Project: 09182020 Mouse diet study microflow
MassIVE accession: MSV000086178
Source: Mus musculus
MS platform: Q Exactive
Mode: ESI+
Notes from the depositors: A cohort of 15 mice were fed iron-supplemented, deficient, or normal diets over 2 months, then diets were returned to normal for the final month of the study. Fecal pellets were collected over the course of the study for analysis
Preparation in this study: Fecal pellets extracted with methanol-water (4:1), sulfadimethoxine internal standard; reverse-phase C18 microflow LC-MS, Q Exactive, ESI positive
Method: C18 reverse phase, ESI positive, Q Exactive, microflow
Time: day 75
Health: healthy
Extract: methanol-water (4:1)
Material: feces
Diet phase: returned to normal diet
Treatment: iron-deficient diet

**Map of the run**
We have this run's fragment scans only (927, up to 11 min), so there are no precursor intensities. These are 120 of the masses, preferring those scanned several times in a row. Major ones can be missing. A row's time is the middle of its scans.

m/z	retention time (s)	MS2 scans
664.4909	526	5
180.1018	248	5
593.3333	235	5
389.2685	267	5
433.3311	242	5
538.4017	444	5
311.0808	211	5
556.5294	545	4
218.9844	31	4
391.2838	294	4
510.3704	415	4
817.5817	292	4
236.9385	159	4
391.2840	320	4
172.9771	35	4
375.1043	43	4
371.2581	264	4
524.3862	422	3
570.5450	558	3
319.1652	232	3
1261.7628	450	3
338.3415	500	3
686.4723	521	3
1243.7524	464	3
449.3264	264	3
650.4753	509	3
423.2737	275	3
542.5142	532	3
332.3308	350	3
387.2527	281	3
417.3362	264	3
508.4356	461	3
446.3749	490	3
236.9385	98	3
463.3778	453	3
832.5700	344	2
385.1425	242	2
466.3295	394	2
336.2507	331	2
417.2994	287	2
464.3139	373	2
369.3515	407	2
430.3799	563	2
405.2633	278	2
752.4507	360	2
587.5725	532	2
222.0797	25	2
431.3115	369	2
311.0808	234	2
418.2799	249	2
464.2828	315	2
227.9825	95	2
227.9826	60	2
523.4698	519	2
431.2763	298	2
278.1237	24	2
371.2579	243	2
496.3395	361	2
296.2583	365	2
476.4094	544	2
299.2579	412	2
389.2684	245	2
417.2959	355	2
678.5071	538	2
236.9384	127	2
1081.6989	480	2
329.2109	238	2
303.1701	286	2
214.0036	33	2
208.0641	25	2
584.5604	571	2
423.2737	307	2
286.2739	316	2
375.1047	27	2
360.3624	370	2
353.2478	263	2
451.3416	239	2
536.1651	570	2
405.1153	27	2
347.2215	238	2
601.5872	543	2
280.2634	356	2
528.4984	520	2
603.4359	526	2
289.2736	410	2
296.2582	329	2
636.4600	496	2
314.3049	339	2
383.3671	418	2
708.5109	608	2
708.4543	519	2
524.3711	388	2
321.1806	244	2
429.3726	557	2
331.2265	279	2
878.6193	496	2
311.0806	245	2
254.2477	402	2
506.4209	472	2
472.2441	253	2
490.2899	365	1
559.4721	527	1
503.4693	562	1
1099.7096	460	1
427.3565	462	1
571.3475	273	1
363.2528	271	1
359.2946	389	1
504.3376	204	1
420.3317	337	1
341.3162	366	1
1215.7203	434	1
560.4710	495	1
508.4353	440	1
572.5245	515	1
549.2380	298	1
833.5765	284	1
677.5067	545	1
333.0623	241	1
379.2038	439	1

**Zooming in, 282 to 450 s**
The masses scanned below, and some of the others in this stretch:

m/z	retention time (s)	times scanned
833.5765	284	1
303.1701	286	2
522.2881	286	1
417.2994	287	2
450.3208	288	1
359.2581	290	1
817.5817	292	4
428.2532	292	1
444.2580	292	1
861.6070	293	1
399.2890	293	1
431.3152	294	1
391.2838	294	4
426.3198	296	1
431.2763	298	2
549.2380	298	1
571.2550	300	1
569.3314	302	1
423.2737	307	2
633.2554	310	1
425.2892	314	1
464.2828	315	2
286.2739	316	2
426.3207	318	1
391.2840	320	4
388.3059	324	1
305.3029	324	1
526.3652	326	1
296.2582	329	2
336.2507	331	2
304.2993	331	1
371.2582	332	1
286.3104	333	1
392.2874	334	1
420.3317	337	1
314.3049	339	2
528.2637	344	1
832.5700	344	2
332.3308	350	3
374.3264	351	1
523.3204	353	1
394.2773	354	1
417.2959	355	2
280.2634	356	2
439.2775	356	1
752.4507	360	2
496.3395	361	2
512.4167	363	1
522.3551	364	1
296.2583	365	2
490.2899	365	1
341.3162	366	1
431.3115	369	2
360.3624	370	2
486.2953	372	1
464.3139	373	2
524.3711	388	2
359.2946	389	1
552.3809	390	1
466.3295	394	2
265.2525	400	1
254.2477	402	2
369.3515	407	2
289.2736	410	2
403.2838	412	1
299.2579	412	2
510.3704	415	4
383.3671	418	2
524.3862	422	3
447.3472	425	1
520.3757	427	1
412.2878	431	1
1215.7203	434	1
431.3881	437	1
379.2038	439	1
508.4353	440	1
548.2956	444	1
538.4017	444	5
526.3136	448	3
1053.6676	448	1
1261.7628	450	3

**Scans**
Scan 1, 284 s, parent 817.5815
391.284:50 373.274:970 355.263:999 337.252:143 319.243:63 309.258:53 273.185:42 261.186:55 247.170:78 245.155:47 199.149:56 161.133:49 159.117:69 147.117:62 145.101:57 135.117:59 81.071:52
The ion is C48H81O10+. (p = 1.00). Class: Steroids and steroid derivatives.
Peak formulas, by exact mass: 81.071 = C6H9+; 135.117 = C10H15+; 145.101 = C11H13+; 147.117 = C11H15+; 159.117 = C12H15+; 161.133 = C12H17+; 199.149 = C15H19+; 245.155 = C16H21O2+; 247.170 = C16H23O2+; 261.186 = C17H25O2+; 273.185 = C18H25O2+; 309.258 = C23H33+; 319.243 = C24H31+; 337.252 = C24H33O+; 355.263 = C24H35O2+; 373.274 = C24H37O3+; 391.284 = C24H39O4+

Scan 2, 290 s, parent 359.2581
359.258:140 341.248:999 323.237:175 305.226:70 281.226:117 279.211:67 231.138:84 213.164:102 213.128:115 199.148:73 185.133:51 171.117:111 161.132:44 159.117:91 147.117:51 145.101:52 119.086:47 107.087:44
The ion is C23H35O3+. (p = 1.00). Class: Steroids and steroid derivatives.
Peak formulas, by exact mass: 119.086 = C9H11+; 145.101 = C11H13+; 147.117 = C11H15+; 159.117 = C12H15+; 161.132 = C12H17+; 171.117 = C13H15+; 185.133 = C14H17+; 199.148 = C15H19+; 213.128 = C15H17O+; 213.164 = C16H21+; 231.138 = C15H19O2+; 279.211 = C21H27+; 281.226 = C21H29+; 305.226 = C23H29+; 323.237 = C23H31O+; 341.248 = C23H33O2+; 359.258 = precursor

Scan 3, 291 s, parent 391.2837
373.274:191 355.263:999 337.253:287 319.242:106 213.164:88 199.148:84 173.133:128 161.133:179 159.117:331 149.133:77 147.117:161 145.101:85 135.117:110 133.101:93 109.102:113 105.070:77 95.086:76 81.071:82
C24H39O4+; most likely C24H38O4 as [M+H]+. No structure assigned. (p = 0.80). Class: Steroids and steroid derivatives.
Structure candidates for C24H38O4 [M+H]+, most likely first: CC(CCC(=O)O)C1CCC2C3CC(=O)C4CC(O)CCC4(C)C3CCC12C 9%; 3beta,7beta-Dihydroxychol-5-en-24-oic Acid, CC(CCC(=O)O)C1CCC2C3C(O)C=C4CC(O)CCC4(C)C3CCC12C 5%; none of these 86%
Peak formulas, by exact mass: 81.071 = C6H9+; 95.086 = C7H11+; 105.070 = C8H9+; 109.102 = C8H13+; 133.101 = C10H13+; 135.117 = C10H15+; 145.101 = C11H13+; 147.117 = C11H15+; 149.133 = C11H17+; 159.117 = C12H15+; 161.133 = C12H17+; 173.133 = C13H17+; 199.148 = C15H19+; 213.164 = C16H21+; 319.242 = C24H31+; 337.253 = C24H33O+; 355.263 = C24H35O2+; 373.274 = C24H37O3+

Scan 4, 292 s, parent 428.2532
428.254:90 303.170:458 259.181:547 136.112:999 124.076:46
Candidate ion formulas, none certain: C20H40NNaO5P+, score 0.15; C24H34N3O4+, score 0.11. Small ions: 136.112 C9H14N+.

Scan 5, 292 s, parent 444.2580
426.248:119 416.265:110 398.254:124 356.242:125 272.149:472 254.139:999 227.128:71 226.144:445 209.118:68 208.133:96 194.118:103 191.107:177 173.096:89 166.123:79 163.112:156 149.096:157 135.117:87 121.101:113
C22H38NO8+; most likely C22H37NO8 as [M+H]+. No structure assigned. (p = 0.75).
Peak formulas, by exact mass: 121.101 = C9H13+; 135.117 = C10H15+; 149.096 = C10H13O+; 163.112 = C11H15O+; 166.123 = C10H16NO+; 173.096 = C12H13O+; 191.107 = C12H15O2+; 194.118 = C11H16NO2+; 208.133 = C12H18NO2+; 209.118 = C12H17O3+; 226.144 = C12H20NO3+; 227.128 = C12H19O4+; 254.139 = C13H20NO4+; 272.149 = C13H22NO5+; 398.254 = C21H36NO6+; 416.265 = C21H38NO7+

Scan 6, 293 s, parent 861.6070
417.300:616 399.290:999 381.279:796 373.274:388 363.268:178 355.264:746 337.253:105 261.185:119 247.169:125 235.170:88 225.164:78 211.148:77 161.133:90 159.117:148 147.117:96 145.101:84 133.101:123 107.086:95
Small ions: 161.133 C12H17+, 159.117 C12H15+, 147.117 C11H15+, 145.101 C11H13+, 133.101 C10H13+, 107.086 C8H11+.

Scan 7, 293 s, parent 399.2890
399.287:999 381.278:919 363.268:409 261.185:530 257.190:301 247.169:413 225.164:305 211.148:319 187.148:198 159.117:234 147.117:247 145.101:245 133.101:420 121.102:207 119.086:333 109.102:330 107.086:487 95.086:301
Small ions: 159.117 C12H15+, 147.117 C11H15+, 145.101 C11H13+, 133.101 C10H13+, 121.102 C9H13+, 119.086 C9H11+, 109.102 C8H13+, 107.086 C8H11+, 95.086 C7H11+.

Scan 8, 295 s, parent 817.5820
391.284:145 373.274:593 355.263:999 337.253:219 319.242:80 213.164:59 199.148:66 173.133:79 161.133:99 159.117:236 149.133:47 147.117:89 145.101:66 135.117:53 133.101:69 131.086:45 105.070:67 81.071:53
The ion is C48H81O10+. (p = 1.00). Class: Steroids and steroid derivatives.
Peak formulas, by exact mass: 81.071 = C6H9+; 105.070 = C8H9+; 131.086 = C10H11+; 133.101 = C10H13+; 135.117 = C10H15+; 145.101 = C11H13+; 147.117 = C11H15+; 149.133 = C11H17+; 159.117 = C12H15+; 161.133 = C12H17+; 173.133 = C13H17+; 199.148 = C15H19+; 213.164 = C16H21+; 319.242 = C24H31+; 337.253 = C24H33O+; 355.263 = C24H35O2+; 373.274 = C24H37O3+; 391.284 = C24H39O4+

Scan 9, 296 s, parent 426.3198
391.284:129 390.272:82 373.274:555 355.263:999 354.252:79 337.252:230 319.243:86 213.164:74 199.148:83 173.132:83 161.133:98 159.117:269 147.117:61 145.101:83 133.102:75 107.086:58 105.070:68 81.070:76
Likely Muricholic acid, CC(CCC(=O)O)C1CCC2C3C(O)C(O)C4CC(O)CCC4(C)C3CCC12C (C24H40O5, [M+NH4]+). (p = 0.72). Class: Steroids and steroid derivatives.
Structure candidates for C24H40O5 [M+NH4]+, most likely first: Muricholic acid, CC(CCC(=O)O)C1CCC2C3C(O)C(O)C4CC(O)CCC4(C)C3CCC12C 72%; CC(CCC(=O)O)C1CCC2C3C(O)CC4CC(O)CCC4(C)C3C(O)CC12C 5%; none of these 23%
Peak formulas, by exact mass: 81.070 = C6H9+; 105.070 = C8H9+; 107.086 = C8H11+; 133.102 = C10H13+; 145.101 = C11H13+; 147.117 = C11H15+; 159.117 = C12H15+; 161.133 = C12H17+; 173.132 = C13H17+; 199.148 = C15H19+; 213.164 = C16H21+; 337.252 = C24H33O+; 355.263 = C24H35O2+; 373.274 = C24H37O3+; 391.284 = C24H39O4+

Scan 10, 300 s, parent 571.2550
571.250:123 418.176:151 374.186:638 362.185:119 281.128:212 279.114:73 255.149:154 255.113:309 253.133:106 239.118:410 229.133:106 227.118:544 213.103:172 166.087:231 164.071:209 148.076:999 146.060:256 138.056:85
Best ion formula, uncertain: C32H35N4O6+. (p = 0.54).
Peak formulas, by exact mass: 138.056 = C7H8NO2+; 146.060 = C9H8NO+; 148.076 = C9H10NO+; 164.071 = C9H10NO2+; 166.087 = C9H12NO2+; 213.103 = C13H13N2O+; 227.118 = C14H15N2O+; 229.133 = C14H17N2O+; 239.118 = C15H15N2O+; 255.113 = C15H15N2O2+; 255.149 = C16H19N2O+; 279.114 = C17H15N2O2+; 362.185 = C19H26N2O5+•; 374.186 = C23H24N3O2+; 418.176 = C24H24N3O4+; 571.250 = precursor

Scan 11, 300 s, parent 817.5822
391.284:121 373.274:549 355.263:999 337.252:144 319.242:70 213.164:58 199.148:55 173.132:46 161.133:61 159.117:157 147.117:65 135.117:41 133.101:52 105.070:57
Appears at about the same time as scan 9, and the two masses fit one molecule, C24H40O5, as [M+NH4]+ there and [2M+H]+ here. The ion is then C48H81O10+.
Peak formulas, by exact mass: 105.070 = C8H9+; 133.101 = C10H13+; 135.117 = C10H15+; 147.117 = C11H15+; 159.117 = C12H15+; 161.133 = C12H17+; 173.132 = C13H17+; 199.148 = C15H19+; 213.164 = C16H21+; 319.242 = C24H31+; 337.252 = C24H33O+; 355.263 = C24H35O2+; 373.274 = C24H37O3+; 391.284 = C24H39O4+

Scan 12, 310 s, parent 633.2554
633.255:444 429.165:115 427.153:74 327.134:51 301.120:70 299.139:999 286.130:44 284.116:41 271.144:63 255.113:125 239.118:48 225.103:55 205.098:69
Best ion formula, uncertain: C33H37N4O9+. (p = 0.66).
Peak formulas, by exact mass: 205.098 = C11H13N2O2+; 225.103 = C14H13N2O+; 239.118 = C15H15N2O+; 255.113 = C15H15N2O2+; 271.144 = C16H19N2O2+; 286.130 = C13H20NO6+; 299.139 = C17H19N2O3+; 301.120 = C16H17N2O4+; 327.134 = C18H19N2O4+; 633.255 = precursor

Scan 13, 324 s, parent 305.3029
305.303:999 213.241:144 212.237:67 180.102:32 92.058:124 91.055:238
The ion is C21H38N+. (p = 0.98) Class: Benzene and substituted derivatives. What was isolated is the M+1 isotope of that ion.

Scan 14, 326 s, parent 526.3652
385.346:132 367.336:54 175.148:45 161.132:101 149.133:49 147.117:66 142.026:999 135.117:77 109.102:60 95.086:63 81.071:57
Candidate ion formulas, none certain: C29H53NO5P+, score 0.38. Neutral losses: C2H8NO4P to 385.346. Small ions: 161.132 C12H17+, 147.117 C11H15+, 135.117 C10H15+, 109.102 C8H13+, 95.086 C7H11+, 81.071 C6H9+.

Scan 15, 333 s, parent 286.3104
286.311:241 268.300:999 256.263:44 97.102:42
[M+H]+ of C18H39NO; a weak lead is 1-aminooctadecan-4-ol, CCCCCCCCCCCCCCC(O)CCCN or something close to it. (p = 0.53).
Peak formulas, by exact mass: 97.102 = C7H13+; 256.263 = C16H34NO+; 268.300 = C18H38N+; 286.311 = precursor

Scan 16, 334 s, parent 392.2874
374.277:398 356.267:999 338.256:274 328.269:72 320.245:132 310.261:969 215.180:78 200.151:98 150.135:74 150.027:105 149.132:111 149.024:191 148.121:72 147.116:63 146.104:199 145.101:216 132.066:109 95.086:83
The ion is C24H39O4+. What was isolated is the M+1 isotope of that ion.

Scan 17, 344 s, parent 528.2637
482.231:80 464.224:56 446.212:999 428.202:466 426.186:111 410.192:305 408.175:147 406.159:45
No confident match or formula.

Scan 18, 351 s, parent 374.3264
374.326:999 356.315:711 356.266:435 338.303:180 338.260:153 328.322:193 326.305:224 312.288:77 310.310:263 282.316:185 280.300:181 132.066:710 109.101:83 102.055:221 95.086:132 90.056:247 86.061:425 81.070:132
C21H44NO4+; most likely C21H43NO4 as [M+H]+. No structure assigned. (p = 0.98). Class: Carboxylic acids and derivatives.
Structure candidates for C21H43NO4 [M+H]+, most likely first: CCCCCCCCCCCCCCCC(O)C(CO)NC(C)C(=O)O (in silico) 20%; none of these 80%
Peak formulas, by exact mass: 81.070 = C6H9+; 86.061 = C4H8NO+; 90.056 = C3H8NO2+; 95.086 = C7H11+; 102.055 = C4H8NO2+; 109.101 = C8H13+; 132.066 = C5H10NO3+; 280.300 = C19H38N+; 282.316 = C19H40N+; 310.310 = C20H40NO+; 328.322 = C20H42NO2+; 374.326 = precursor

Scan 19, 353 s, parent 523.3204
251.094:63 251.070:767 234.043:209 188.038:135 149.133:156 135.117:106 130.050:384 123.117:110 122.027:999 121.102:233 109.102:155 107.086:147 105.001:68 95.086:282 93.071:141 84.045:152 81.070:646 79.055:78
Candidate ion formulas, none certain: C28H47N2O5S+, score 0.20. Small ions: 149.133 C11H17+, 135.117 C10H15+, 130.050 C5H8NO3+, 123.117 C9H15+, 121.102 C9H13+, 109.102 C8H13+, 107.086 C8H11+, 95.086 C7H11+, 93.071 C7H9+, 84.045 C4H6NO+, 81.070 C6H9+. Commonly read as 84.045 (glutamate or glutamine fragment), though other structures fit.

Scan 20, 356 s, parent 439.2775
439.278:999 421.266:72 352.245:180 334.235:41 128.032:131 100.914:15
C21H40N2NaO6+; most likely C21H40N2O6 as [M+Na]+. No structure assigned.

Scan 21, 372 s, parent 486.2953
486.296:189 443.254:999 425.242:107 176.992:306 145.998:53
Probably LPE O-18:2, C23H46NO6P, as [M+Na]+. (p = 0.90).
Peak formulas, by exact mass: 145.998 = C2H6NNaO3P+; 176.992 = C3H7NaO5P+; 425.242 = C21H39NaO5P+; 443.254 = C21H41NaO6P+; 486.296 = precursor

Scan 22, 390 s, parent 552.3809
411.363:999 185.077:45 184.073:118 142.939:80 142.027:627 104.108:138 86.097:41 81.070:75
Neutral losses: C2H8NO4P to 411.363. Small ions: 104.108 C5H14NO+, 81.070 C6H9+.

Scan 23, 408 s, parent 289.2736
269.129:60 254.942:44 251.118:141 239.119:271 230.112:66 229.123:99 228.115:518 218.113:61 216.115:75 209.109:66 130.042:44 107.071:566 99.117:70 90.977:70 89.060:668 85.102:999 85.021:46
C17H37O3+; most likely C17H36O3 as [M+H]+. No structure assigned. This scan alone may not settle the call. (p = 0.93).
Peak formulas, by exact mass: 85.102 = C6H13+; 99.117 = C7H15+; 107.071 = C4H11O3+

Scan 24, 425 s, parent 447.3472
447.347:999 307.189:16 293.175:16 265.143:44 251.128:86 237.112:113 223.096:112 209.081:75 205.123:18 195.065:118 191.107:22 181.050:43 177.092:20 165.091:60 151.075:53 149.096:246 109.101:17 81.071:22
Best ion formula, uncertain: C28H47O4+. (p = 0.75).
Peak formulas, by exact mass: 81.071 = C6H9+; 109.101 = C8H13+; 149.096 = C10H13O+; 151.075 = C9H11O2+; 165.091 = C10H13O2+; 177.092 = C11H13O2+; 181.050 = C9H9O4+; 191.107 = C12H15O2+; 195.065 = C10H11O4+; 205.123 = C13H17O2+; 209.081 = C11H13O4+; 223.096 = C12H15O4+; 237.112 = C13H17O4+; 251.128 = C14H19O4+; 265.143 = C15H21O4+; 293.175 = C17H25O4+; 447.347 = precursor

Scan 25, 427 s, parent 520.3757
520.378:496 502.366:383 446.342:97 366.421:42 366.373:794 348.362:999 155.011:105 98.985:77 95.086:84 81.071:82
Probably LPC O-19:2, C27H54NO6P, as [M+H]+. (p = 0.80).
Peak formulas, by exact mass: 81.071 = C6H9+; 95.086 = C7H11+; 98.985 = H4O4P+; 155.011 = C3H8O5P+; 348.362 = C24H46N+; 366.373 = C24H48NO+; 446.342 = C24H49NO4P+; 502.366 = C27H53NO5P+; 520.378 = precursor

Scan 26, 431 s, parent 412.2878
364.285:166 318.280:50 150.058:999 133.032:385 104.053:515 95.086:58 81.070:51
A weak lead: FA 18:2 amide of methionine, C23H41NO3S, [M+H]+. (p = 0.60).
Peak formulas, by exact mass: 81.070 = C6H9+; 95.086 = C7H11+; 104.053 = C4H10NS+; 133.032 = C5H9O2S+; 150.058 = C5H12NO2S+; 318.280 = C21H36NO+; 364.285 = C22H38NO3+

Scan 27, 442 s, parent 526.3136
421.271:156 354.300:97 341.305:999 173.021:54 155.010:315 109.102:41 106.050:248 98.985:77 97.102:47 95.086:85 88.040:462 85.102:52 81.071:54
Level 3: C24H48NO9P | [M+H]+ | LPS 18:0 or isomer. Branching and the place of the chain on the backbone are not determined. Compound class: lysophosphatidylserine.
Peak formulas, by exact mass: 95.086 = C7H11+; 97.102 = C7H13+; 98.985 = H4O4P+; 106.050 = C3H8NO3+; 109.102 = C8H13+; 155.010 = C3H8O5P+; 173.021 = C3H10O6P+; 341.305 = C21H41O3+; 354.300 = C21H40NO3+; 421.271 = C21H42O6P+

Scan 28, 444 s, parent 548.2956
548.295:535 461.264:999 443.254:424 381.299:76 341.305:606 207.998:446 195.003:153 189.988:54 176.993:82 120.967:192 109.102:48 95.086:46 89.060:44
Elutes with scan 27, and the two masses fit one molecule, C24H48NO9P, as [M+H]+ there and [M+Na]+ here. A weak lead: LPS 18:0, C24H48NO9P, [M+Na]+. (p = 0.58).
Peak formulas, by exact mass: 89.060 = C4H9O2+; 95.086 = C7H11+; 109.102 = C8H13+; 176.993 = C3H7NaO5P+; 189.988 = C3H6NNaO5P+; 195.003 = C3H9NaO6P+; 207.998 = C3H8NNaO6P+; 341.305 = C21H41O3+; 381.299 = C21H42NaO4+; 443.254 = C21H41NaO6P+; 461.264 = C21H43NaO7P+; 548.295 = precursor

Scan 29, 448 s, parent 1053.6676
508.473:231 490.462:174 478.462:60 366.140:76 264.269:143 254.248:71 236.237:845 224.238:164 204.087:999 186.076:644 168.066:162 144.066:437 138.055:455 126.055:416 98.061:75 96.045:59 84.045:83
Small ions: 168.066 C8H10NO3+, 144.066 C6H10NO3+, 138.055 C7H8NO2+, 126.055 C6H8NO2+, 98.061 C5H8NO+, 96.045 C5H6NO+, 84.045 C4H6NO+.

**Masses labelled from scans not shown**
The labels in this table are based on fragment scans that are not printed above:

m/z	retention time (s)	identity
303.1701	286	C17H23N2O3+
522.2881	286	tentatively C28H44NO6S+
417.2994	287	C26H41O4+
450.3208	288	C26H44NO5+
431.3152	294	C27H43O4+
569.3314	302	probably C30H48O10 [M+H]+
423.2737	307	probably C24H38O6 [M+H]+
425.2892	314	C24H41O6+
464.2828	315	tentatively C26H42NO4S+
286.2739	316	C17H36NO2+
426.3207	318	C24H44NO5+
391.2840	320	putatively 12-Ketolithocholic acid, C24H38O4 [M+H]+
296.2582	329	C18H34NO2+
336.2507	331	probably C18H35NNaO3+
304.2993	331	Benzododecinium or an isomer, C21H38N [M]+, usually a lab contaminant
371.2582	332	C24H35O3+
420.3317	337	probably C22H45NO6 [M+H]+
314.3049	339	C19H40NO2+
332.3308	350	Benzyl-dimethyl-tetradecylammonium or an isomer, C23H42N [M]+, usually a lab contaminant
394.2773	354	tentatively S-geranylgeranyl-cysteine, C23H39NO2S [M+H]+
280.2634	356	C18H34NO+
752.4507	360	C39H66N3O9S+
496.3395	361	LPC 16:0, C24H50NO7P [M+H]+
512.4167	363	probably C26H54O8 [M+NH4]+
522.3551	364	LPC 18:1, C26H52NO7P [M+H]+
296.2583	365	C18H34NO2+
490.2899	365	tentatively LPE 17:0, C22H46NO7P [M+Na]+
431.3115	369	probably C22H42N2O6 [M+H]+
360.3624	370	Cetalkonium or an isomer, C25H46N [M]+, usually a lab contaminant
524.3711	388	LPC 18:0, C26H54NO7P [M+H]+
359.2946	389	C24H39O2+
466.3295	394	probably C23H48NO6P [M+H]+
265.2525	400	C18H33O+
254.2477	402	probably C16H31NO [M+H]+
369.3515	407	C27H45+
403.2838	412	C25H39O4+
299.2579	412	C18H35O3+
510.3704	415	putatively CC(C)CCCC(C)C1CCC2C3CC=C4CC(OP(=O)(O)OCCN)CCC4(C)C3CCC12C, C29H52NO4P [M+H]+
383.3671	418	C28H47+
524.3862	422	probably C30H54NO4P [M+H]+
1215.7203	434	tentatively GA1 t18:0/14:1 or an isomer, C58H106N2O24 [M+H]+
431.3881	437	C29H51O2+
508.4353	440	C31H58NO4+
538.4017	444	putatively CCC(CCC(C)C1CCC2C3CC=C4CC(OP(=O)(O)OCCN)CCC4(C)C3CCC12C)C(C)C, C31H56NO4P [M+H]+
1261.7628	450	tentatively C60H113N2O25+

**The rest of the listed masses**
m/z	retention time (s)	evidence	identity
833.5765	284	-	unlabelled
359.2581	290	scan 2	C23H35O3+
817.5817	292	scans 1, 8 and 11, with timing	probably [2M+H]+ of the molecule that gives 426.3198 (likely Muricholic acid)
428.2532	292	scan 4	unlabelled
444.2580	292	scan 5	probably C22H37NO8 [M+H]+
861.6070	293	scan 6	unlabelled
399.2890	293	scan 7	unlabelled
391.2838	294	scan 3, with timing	probably [M+H-H2O]+ of the molecule that gives 426.3198 (likely Muricholic acid)
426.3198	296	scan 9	likely Muricholic acid, C24H40O5 [M+NH4]+
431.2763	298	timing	probably [M+Na]+ of the molecule that gives 426.3198 (likely Muricholic acid)
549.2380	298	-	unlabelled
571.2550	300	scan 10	tentatively C32H35N4O6+
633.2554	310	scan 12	tentatively C33H37N4O9+
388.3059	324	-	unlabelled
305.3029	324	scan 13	perhaps an isotope peak of C21H38N+
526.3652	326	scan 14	unlabelled
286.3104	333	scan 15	tentatively 1-aminooctadecan-4-ol or an isomer, C18H39NO [M+H]+
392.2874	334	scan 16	perhaps an isotope peak of C24H39O4+
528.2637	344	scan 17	unlabelled
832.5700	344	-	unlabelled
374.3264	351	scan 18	probably C21H43NO4 [M+H]+
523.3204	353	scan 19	unlabelled
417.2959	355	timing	probably [M+H]+ of the molecule that gives 439.2775 (C21H40N2O6)
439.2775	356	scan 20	probably C21H40N2O6 [M+Na]+
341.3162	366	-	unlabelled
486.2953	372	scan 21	likely LPE O-18:2, C23H46NO6P [M+Na]+
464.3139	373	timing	probably [M+H]+ of the molecule that gives 486.2953 (likely LPE O-18:2)
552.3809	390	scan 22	unlabelled
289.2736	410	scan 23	probably C17H36O3 [M+H]+
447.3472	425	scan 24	tentatively C28H47O4+
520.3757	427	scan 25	likely LPC O-19:2, C27H54NO6P [M+H]+
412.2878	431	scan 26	tentatively FA 18:2 amide of methionine, C23H41NO3S [M+H]+
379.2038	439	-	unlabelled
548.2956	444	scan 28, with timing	probably [M+Na]+ of the molecule that gives 526.3136 (tentatively LPS 18:0 or an isomer)
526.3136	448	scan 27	tentatively LPS 18:0 or an isomer, C24H48NO9P [M+H]+
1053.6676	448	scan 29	unlabelled

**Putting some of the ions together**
- At 296 s, 4 masses probably come from one molecule, likely Muricholic acid (C24H40O5): 426.3198 [M+NH4]+, 431.2763 [M+Na]+, 391.2838 [M+H-H2O]+ and 817.5817 [2M+H]+.
- At 356 s, 2 masses probably come from one molecule, C21H40N2O6: 439.2775 [M+Na]+ and 417.2959 [M+H]+.
- At 372 s, 2 masses probably come from one molecule, likely LPE O-18:2 (C23H46NO6P): 486.2953 [M+Na]+ and 464.3139 [M+H]+.
- At 448 s, 2 masses probably come from one molecule, tentatively LPS 18:0 or an isomer (C24H48NO9P): 526.3136 [M+H]+ and 548.2956 [M+Na]+.